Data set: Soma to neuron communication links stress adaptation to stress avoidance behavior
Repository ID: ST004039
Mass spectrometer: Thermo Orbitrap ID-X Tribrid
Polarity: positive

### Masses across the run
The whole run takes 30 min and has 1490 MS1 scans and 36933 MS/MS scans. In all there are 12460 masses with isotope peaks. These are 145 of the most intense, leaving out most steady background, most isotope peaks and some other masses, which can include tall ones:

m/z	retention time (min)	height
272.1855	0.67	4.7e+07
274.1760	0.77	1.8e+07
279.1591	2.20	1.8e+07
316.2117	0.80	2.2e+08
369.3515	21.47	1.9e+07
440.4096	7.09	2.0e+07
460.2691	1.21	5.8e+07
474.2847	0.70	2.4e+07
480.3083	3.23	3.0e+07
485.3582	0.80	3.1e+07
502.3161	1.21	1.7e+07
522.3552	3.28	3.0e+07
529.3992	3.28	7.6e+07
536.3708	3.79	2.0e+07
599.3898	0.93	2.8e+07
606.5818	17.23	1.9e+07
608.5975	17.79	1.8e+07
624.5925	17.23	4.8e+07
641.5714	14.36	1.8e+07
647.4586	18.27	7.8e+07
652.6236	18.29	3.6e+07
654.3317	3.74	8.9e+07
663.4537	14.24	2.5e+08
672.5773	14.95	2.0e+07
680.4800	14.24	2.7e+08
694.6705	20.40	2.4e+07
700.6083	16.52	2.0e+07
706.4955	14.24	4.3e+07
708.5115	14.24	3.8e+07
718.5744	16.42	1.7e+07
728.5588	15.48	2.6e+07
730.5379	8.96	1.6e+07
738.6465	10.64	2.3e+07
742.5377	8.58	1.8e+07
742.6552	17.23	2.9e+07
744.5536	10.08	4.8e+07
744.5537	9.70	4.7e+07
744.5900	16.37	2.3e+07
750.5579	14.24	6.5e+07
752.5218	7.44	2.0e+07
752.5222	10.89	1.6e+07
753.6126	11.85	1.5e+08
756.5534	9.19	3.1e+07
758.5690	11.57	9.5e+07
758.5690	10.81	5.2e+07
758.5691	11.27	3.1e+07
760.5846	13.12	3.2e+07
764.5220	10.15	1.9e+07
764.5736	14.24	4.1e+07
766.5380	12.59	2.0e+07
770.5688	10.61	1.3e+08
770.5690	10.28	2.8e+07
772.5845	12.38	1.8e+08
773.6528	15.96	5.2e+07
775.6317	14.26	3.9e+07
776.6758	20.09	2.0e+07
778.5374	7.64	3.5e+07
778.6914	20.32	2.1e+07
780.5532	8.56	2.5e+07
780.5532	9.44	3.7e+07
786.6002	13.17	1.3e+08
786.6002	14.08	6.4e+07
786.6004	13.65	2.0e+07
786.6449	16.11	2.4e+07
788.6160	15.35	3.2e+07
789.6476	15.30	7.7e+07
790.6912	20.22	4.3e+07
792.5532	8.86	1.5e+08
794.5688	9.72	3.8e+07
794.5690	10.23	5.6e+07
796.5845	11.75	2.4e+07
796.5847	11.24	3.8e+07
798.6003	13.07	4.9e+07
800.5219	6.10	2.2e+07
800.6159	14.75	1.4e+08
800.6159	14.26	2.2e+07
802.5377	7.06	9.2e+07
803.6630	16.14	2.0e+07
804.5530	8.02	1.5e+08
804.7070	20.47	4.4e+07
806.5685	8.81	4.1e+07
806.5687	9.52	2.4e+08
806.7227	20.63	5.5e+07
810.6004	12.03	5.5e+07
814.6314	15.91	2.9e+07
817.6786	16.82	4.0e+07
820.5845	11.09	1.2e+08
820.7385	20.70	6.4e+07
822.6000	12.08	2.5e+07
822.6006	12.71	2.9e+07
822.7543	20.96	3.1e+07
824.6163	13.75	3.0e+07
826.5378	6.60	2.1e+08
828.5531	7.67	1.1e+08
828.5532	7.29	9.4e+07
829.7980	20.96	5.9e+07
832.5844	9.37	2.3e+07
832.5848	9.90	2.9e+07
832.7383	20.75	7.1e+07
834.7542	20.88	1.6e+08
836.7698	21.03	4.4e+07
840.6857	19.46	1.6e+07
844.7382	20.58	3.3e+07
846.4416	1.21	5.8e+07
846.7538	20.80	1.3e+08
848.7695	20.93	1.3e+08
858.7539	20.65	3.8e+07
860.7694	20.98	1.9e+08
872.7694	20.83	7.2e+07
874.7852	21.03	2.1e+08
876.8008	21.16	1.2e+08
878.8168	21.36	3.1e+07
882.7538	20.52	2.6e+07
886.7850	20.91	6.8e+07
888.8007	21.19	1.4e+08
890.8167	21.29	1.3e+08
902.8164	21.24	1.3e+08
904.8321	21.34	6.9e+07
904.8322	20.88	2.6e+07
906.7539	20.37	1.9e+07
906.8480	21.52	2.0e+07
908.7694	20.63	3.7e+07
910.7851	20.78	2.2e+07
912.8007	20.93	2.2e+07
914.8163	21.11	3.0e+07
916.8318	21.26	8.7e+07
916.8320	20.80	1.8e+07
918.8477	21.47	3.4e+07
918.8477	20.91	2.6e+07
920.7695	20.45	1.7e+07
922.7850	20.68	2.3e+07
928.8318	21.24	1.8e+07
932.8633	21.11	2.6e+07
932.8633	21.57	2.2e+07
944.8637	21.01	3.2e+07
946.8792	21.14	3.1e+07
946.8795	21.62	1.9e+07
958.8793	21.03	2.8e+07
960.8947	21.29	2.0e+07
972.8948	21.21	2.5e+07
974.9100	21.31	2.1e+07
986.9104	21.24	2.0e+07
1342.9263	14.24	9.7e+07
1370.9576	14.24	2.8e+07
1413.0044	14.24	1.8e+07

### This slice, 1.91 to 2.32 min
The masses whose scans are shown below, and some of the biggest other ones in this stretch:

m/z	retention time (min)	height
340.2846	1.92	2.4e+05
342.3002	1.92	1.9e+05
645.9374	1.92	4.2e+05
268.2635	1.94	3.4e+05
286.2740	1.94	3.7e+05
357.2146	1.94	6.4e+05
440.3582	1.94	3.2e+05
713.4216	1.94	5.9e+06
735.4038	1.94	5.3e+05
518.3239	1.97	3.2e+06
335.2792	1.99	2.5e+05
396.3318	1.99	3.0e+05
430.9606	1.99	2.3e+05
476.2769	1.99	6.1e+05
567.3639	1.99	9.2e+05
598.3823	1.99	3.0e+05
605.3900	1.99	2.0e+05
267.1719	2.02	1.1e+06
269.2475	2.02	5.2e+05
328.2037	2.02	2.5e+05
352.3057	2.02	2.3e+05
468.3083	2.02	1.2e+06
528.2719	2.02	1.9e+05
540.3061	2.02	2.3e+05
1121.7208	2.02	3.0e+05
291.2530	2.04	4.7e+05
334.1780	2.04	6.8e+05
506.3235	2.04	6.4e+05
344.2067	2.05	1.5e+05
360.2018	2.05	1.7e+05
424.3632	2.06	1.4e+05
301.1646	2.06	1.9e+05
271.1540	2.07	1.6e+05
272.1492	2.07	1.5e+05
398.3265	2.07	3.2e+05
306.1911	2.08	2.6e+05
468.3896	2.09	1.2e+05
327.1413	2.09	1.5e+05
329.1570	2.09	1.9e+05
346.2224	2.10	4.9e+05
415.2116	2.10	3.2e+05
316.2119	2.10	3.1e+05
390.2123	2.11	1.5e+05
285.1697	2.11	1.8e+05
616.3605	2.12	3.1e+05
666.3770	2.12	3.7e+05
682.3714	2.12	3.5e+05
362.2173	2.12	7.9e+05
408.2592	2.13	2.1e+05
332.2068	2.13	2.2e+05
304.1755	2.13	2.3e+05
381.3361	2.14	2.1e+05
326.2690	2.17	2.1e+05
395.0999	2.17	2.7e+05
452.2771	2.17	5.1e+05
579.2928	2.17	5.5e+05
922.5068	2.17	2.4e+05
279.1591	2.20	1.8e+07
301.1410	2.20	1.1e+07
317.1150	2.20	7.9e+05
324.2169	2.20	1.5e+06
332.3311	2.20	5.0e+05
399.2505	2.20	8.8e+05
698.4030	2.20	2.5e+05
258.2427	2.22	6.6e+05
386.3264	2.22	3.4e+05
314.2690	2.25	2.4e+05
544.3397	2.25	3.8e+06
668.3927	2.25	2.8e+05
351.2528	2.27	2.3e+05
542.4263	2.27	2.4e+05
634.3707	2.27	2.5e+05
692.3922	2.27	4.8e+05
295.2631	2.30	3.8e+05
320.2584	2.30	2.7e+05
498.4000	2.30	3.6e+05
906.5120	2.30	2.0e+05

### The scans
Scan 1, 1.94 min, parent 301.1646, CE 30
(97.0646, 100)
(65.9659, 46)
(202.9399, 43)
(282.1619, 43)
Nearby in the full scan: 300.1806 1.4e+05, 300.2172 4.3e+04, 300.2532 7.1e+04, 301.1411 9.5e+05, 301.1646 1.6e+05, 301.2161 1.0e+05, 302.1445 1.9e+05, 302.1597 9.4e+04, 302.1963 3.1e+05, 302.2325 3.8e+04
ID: Ion formula C15H25O6+; adduct and structure open. Another ion of the same compound would help confirm this. The spectrum may be mixed.

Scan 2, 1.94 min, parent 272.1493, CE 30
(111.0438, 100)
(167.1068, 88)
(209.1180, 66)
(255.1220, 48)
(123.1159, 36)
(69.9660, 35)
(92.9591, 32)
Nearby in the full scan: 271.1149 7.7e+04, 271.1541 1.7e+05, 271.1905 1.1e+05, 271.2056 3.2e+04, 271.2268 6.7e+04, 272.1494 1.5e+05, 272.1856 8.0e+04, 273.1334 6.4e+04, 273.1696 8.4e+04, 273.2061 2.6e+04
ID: Mass differences fit NH3 to 255.1220. Ion formula probably C13H22NO5+.

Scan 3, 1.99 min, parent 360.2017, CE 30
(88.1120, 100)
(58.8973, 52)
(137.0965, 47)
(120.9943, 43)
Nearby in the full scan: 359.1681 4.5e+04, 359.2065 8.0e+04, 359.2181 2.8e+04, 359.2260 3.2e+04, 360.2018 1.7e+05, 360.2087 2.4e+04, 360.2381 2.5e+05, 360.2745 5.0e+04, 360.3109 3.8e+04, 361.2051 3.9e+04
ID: Ion formula probably C17H30NO7+. Another ion of the same compound would help confirm this. The spectrum may be mixed.

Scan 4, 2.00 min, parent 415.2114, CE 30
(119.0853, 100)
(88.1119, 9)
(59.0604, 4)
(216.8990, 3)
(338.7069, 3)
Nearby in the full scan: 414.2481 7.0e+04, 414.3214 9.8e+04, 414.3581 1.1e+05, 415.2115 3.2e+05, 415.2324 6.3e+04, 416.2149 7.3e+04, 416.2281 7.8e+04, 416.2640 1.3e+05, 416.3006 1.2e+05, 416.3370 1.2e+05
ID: Ion formula probably C24H31O6+. This scan alone may not settle the call.
Ranked candidates: Schizandrin, COc1cc2c(c(OC)c1OC)-c1c(cc(OC)c(OC)c1OC)CC(C)(O)C(C)C2 as [M+H-H2O]+ 21%; Dimethyldibenzylidene sorbitol, Cc1ccc(C2OC3COC(c4ccc(C)c(C)c4)OC3C(C(O)CO)O2)cc1C as [M+H]+ 4%; CCc1ccc(C2OC3COC(c4ccc(CC)cc4)OC3C(C(O)CO)O2)cc1 as [M+H]+ 3%; not listed 72%

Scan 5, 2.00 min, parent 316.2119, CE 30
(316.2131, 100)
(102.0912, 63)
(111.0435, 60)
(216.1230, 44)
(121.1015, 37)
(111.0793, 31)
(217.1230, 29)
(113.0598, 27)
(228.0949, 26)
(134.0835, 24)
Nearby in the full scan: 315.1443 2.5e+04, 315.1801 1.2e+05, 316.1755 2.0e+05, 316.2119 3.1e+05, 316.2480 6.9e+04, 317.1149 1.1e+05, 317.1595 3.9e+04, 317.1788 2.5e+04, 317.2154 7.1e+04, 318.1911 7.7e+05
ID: Ion formula C16H30NO5+; adduct and structure open. This scan alone may not settle the call.

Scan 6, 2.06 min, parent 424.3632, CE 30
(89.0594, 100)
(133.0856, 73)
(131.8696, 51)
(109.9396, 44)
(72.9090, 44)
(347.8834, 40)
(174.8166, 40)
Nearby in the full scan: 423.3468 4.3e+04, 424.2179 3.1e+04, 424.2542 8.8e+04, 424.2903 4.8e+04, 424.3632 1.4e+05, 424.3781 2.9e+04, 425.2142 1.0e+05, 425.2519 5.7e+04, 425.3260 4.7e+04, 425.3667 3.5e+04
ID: [M+NH4]+ of C22H46O6; a weak lead is Laureth-5, CCCCCCCCCCCCOCCOCCOCCOCCOCCO or something close to it. Much of the strong signal is not assigned to this ion. The spectrum may be mixed.

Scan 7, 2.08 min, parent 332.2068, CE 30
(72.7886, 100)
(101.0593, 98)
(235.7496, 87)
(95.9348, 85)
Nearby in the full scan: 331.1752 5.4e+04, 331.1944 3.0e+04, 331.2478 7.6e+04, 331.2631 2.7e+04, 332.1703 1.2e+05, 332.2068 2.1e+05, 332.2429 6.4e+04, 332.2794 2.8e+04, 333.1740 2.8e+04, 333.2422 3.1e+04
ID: Ion formula probably C16H30NO6+. This scan alone may not settle the call. Much of the strong signal is not assigned to this ion. The spectrum may be mixed.

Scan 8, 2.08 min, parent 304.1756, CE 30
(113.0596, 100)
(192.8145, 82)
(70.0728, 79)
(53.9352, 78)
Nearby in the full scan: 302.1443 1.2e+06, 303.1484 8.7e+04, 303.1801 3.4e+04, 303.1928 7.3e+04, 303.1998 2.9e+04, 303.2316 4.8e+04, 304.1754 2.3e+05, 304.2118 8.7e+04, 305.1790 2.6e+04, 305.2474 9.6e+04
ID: Ion formula probably C14H26NO6+. Much of the strong signal is not assigned to this ion.

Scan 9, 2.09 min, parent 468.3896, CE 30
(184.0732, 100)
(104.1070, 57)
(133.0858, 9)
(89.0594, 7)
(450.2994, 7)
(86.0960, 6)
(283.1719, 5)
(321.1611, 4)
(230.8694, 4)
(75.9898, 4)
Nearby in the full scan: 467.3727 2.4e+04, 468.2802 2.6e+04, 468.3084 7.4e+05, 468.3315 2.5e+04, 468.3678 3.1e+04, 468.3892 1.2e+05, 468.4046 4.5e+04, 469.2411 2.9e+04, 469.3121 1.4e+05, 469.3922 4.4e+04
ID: Small ions: 133.0858 C6H13O3+, 104.1070 C5H14NO+, 89.0594 C4H9O2+, 86.0960 C5H12N+. No formula scored well. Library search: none. The spectrum may be mixed.

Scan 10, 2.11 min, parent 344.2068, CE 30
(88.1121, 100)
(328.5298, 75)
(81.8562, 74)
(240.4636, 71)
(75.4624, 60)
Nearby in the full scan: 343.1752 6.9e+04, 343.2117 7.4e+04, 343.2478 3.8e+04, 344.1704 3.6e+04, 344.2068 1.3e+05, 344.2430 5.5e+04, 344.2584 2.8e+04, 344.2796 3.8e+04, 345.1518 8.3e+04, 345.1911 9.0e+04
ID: Ion formula probably C17H30NO6+. Another ion of the same compound would help confirm this. Much of the strong signal is not assigned to this ion. The spectrum may be mixed.

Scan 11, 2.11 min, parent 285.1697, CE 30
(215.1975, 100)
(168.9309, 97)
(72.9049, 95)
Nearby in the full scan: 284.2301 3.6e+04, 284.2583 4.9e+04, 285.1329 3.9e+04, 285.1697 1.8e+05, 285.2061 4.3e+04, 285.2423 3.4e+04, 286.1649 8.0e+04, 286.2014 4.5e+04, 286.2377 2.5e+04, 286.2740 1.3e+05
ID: Ion formula probably C15H25O5+. This scan alone may not settle the call. Much of the strong signal is not assigned to this ion.

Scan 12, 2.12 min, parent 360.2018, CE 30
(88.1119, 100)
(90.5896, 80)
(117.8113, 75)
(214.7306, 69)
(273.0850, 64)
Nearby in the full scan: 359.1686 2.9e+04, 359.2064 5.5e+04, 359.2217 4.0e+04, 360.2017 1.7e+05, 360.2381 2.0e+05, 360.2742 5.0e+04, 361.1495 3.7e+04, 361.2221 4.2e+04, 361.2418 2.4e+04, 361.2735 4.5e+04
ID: Ion formula probably C17H30NO7+. This scan alone may not settle the call. Much of the strong signal is not assigned to this ion. The spectrum may be mixed.

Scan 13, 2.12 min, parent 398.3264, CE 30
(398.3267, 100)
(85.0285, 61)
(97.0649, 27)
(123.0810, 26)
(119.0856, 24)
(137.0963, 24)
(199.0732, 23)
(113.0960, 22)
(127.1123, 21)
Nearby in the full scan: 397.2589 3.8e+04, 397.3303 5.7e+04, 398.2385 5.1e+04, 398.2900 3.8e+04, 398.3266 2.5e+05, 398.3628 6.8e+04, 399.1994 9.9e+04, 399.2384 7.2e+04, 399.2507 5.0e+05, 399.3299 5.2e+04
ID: Ion formula probably C23H44NO4+. The spectrum may be mixed.

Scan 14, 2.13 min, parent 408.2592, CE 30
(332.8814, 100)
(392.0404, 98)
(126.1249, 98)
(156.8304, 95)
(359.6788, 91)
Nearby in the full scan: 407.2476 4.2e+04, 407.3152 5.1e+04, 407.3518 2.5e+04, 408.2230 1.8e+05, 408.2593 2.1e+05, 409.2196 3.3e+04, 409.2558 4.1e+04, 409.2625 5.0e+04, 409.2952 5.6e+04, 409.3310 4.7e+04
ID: Ion formula probably C19H38NO8+. This scan alone may not settle the call. Much of the strong signal is not assigned to this ion. The spectrum may be mixed.

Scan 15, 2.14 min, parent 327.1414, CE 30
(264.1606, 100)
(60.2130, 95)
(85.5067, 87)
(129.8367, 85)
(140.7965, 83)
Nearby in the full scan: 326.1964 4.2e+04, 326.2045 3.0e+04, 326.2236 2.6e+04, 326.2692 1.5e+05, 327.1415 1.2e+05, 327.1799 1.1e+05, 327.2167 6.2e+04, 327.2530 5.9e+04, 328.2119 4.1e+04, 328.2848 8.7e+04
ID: Ion formula probably C14H24NaO7+. Another ion of the same compound would help confirm this. Much of the strong signal is not assigned to this ion. The spectrum may be mixed.

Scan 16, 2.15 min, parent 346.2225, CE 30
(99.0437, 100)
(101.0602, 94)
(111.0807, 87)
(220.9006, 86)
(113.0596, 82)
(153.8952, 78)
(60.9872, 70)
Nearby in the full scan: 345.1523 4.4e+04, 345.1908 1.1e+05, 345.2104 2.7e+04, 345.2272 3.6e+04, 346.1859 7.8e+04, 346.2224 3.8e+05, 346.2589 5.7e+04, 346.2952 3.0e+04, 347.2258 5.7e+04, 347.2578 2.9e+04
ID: Ion formula C17H32NO6+; adduct and structure open. This scan alone may not settle the call.

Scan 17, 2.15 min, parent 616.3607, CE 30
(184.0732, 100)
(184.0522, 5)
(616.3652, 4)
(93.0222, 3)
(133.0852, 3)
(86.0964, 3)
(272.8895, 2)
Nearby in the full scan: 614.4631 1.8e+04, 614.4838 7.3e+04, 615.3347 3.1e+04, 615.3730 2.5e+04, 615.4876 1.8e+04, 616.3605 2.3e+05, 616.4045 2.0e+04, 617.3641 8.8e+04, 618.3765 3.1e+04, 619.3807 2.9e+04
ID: Tentative formulas, best first: C31H55NO9P+, score 0.75. The first would be C31H54NO9P as [M+H]+. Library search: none.

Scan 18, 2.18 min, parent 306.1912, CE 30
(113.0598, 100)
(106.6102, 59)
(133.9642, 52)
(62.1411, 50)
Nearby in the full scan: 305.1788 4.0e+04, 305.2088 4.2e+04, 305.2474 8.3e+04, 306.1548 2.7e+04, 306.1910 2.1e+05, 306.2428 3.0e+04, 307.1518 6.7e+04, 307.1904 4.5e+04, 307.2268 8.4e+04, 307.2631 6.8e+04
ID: Ion formula probably C14H28NO6+. This scan alone may not settle the call. Much of the strong signal is not assigned to this ion.

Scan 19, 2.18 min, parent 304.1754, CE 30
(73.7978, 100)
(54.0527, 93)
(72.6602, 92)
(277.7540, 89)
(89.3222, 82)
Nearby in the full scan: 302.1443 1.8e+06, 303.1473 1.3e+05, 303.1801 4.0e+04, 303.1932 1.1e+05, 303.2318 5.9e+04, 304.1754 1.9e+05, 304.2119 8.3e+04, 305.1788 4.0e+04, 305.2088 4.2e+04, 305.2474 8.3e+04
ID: Ion formula C14H26NO6+; adduct and structure open. This scan alone may not settle the call. Much of the strong signal is not assigned to this ion.

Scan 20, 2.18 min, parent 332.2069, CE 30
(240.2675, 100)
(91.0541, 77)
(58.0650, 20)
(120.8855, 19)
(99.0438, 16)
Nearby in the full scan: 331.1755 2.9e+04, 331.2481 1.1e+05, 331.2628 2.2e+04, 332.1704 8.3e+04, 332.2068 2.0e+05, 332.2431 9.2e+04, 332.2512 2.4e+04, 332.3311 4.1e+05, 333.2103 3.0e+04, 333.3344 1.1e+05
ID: Ion formula probably C16H30NO6+. This scan alone may not settle the call. The spectrum may be mixed.

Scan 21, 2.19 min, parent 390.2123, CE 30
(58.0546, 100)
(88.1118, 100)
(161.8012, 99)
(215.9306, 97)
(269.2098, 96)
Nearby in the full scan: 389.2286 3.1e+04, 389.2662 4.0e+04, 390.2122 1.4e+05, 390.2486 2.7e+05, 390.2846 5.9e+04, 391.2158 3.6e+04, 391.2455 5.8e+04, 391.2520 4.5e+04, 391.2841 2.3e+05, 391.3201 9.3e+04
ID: Ion formula probably C18H32NO8+. This scan alone may not settle the call. Much of the strong signal is not assigned to this ion. The spectrum may be mixed.

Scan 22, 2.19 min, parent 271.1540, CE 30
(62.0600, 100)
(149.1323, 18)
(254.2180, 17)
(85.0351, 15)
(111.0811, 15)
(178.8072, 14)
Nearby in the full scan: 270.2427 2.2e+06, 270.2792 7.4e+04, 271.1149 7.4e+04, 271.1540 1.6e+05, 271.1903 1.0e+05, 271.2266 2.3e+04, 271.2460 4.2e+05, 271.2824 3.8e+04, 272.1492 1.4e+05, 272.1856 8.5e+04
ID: Ion formula probably C14H23O5+. Another ion of the same compound would help confirm this. Much of the strong signal is not assigned to this ion. The spectrum may be mixed.

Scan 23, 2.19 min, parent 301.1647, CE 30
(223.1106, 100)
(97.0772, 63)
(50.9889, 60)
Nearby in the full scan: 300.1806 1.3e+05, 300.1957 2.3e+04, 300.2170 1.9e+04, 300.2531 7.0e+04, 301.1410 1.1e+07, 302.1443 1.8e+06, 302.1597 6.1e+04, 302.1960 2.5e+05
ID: Ion formula probably C15H25O6+. This scan alone may not settle the call. The spectrum may be mixed.

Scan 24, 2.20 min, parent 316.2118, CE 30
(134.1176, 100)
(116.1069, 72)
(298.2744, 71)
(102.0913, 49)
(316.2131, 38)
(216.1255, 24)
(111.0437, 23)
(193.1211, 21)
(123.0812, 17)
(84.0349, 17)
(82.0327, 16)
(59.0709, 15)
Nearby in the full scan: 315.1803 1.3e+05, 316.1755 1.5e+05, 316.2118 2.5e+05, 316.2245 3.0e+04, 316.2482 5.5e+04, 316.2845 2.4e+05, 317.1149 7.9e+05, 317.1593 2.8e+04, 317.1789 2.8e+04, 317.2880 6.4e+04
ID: Ion formula C16H30NO5+; adduct and structure open. This scan alone may not settle the call. The spectrum may be mixed.
Ranked candidates for C16H29NO5 [M+H]+: COC(=O)CCC(=O)OCCN1C(C)(C)CC(O)CC1(C)C 43%; not listed 57%

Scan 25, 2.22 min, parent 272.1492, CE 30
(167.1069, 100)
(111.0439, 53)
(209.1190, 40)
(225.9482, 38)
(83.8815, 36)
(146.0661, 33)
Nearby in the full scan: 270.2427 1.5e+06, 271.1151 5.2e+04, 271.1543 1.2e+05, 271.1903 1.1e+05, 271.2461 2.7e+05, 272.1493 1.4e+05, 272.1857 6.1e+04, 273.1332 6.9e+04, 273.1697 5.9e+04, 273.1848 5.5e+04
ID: Ion formula probably C13H22NO5+. This scan alone may not settle the call.

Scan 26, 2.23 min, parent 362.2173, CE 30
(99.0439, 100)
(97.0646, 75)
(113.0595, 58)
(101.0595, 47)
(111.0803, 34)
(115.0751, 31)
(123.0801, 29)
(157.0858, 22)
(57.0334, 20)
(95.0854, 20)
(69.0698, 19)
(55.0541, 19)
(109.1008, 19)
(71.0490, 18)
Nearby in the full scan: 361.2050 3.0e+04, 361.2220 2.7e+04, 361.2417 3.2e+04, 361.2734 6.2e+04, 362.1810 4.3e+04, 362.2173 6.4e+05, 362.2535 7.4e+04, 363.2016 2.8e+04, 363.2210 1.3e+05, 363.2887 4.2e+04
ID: Ion C17H32NO7+, likely [M+NH4]+ of C17H28O7; structure open.

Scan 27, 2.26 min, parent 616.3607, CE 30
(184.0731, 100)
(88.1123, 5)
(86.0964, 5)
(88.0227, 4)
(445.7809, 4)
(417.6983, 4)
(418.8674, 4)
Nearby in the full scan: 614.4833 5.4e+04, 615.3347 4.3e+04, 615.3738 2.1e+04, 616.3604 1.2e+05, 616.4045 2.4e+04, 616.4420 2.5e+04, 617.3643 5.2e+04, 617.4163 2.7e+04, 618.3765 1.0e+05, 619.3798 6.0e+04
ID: Small ions: 88.1123 C5H14N+. Tentative formulas, best first: C31H55NO9P+, score 0.64. The first would be C31H54NO9P as [M+H]+. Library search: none.

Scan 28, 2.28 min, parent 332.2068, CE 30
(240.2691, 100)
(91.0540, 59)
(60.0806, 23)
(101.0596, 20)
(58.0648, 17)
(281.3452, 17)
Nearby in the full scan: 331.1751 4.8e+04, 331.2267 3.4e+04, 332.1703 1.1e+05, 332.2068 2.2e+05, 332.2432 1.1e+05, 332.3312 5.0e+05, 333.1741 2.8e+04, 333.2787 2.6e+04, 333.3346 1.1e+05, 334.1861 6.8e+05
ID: Ion formula probably C16H30NO6+. This scan alone may not settle the call. The spectrum may be mixed.

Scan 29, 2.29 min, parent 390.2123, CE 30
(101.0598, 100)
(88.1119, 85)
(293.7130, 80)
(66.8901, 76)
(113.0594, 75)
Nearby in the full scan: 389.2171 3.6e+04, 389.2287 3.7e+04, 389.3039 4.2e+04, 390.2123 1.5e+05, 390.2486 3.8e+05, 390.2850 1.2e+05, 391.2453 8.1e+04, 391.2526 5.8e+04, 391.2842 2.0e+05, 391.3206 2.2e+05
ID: Ion formula probably C18H32NO8+. This scan alone may not settle the call. The spectrum may be mixed.

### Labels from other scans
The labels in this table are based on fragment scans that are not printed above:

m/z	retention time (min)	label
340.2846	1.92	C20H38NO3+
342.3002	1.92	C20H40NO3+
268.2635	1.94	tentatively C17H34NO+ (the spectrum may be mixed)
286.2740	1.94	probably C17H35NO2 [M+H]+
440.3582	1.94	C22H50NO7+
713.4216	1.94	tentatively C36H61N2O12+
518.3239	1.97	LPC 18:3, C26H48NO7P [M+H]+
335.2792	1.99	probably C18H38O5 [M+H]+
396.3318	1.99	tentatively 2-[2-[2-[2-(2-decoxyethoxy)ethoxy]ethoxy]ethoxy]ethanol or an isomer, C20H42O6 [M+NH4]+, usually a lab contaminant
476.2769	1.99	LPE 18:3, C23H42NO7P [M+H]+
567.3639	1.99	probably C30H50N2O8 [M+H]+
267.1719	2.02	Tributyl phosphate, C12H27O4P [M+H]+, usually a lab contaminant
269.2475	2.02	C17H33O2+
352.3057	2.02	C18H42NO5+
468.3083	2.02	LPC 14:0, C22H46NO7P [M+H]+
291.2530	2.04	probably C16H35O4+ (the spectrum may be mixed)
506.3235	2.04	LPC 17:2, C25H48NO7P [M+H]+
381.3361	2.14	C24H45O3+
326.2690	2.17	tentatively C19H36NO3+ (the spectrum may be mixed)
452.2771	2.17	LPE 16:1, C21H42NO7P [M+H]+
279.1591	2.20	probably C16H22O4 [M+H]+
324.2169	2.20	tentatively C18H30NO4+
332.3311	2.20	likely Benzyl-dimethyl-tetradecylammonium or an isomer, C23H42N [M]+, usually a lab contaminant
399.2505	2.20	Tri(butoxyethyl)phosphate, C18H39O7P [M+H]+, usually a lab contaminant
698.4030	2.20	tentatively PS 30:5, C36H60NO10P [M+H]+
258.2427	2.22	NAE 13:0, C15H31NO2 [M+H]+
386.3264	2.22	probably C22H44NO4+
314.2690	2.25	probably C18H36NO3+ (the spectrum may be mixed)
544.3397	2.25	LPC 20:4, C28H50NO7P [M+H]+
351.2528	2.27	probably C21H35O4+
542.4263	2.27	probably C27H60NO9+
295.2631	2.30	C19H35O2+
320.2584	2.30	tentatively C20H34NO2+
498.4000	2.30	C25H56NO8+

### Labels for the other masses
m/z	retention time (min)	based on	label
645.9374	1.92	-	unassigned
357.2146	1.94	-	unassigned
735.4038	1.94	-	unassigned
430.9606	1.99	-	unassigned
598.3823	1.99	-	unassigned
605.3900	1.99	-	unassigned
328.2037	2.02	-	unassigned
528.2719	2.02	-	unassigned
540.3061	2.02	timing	probably [M+Na]+ of the molecule that gives 518.3239 (LPC 18:3)
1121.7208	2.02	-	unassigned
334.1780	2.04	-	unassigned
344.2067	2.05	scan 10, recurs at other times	tentatively C17H30NO6+ (the spectrum may be mixed) (perhaps background, or a peak's tail)
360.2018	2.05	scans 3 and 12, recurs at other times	tentatively C17H30NO7+ (the spectrum may be mixed) (perhaps background, or a peak's tail)
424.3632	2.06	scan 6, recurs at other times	tentatively Laureth-5 or an isomer, C22H46O6 [M+NH4]+ (the spectrum may be mixed), usually a lab contaminant (perhaps background, or a peak's tail)
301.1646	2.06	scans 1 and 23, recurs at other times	probably C15H25O6+ (the spectrum may be mixed) (perhaps background, or a peak's tail)
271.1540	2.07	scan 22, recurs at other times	tentatively C14H23O5+ (the spectrum may be mixed) (perhaps background, or a peak's tail)
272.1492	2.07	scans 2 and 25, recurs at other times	tentatively C13H22NO5+ (perhaps background, or a peak's tail)
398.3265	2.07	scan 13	tentatively C23H44NO4+ (the spectrum may be mixed)
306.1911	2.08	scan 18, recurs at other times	tentatively C14H28NO6+ (the spectrum may be mixed) (perhaps background, or a peak's tail)
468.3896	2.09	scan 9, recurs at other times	unassigned (perhaps background, or a peak's tail)
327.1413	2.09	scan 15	tentatively C14H24NaO7+ (the spectrum may be mixed)
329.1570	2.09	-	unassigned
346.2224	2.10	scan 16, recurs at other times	probably C17H32NO6+ (perhaps background, or a peak's tail)
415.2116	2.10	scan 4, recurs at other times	tentatively C24H31O6+ (perhaps background, or a peak's tail)
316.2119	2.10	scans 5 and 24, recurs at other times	probably C16H30NO5+ (perhaps background, or a peak's tail)
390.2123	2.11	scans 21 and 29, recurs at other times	tentatively C18H32NO8+ (the spectrum may be mixed) (perhaps background, or a peak's tail)
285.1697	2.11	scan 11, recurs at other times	tentatively C15H25O5+ (the spectrum may be mixed) (perhaps background, or a peak's tail)
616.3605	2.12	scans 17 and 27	unassigned
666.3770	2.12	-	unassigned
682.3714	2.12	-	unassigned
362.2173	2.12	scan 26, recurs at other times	probably C17H28O7 [M+NH4]+ (perhaps background, or a peak's tail)
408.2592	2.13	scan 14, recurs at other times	tentatively C19H38NO8+ (the spectrum may be mixed) (perhaps background, or a peak's tail)
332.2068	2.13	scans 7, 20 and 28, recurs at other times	tentatively C16H30NO6+ (the spectrum may be mixed) (perhaps background, or a peak's tail)
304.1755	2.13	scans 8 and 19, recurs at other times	tentatively C14H26NO6+ (the spectrum may be mixed) (perhaps background, or a peak's tail)
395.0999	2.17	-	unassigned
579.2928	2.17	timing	probably [2M+Na]+ of the molecule that gives 279.1591 (C16H22O4)
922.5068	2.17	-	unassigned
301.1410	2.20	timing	probably [M+Na]+ of the molecule that gives 279.1591 (C16H22O4)
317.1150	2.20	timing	probably [M+K]+ of the molecule that gives 279.1591 (C16H22O4)
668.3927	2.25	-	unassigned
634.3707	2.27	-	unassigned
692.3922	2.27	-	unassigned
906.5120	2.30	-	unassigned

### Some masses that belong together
- At 1.97 min, 2 masses probably come from one molecule, LPC 18:3 (C26H48NO7P): 518.3239 [M+H]+ and 540.3061 [M+Na]+.
- At 2.20 min, 4 masses probably come from one molecule, C16H22O4: 279.1591 [M+H]+, 301.1410 [M+Na]+, 317.1150 [M+K]+ and 579.2928 [2M+Na]+.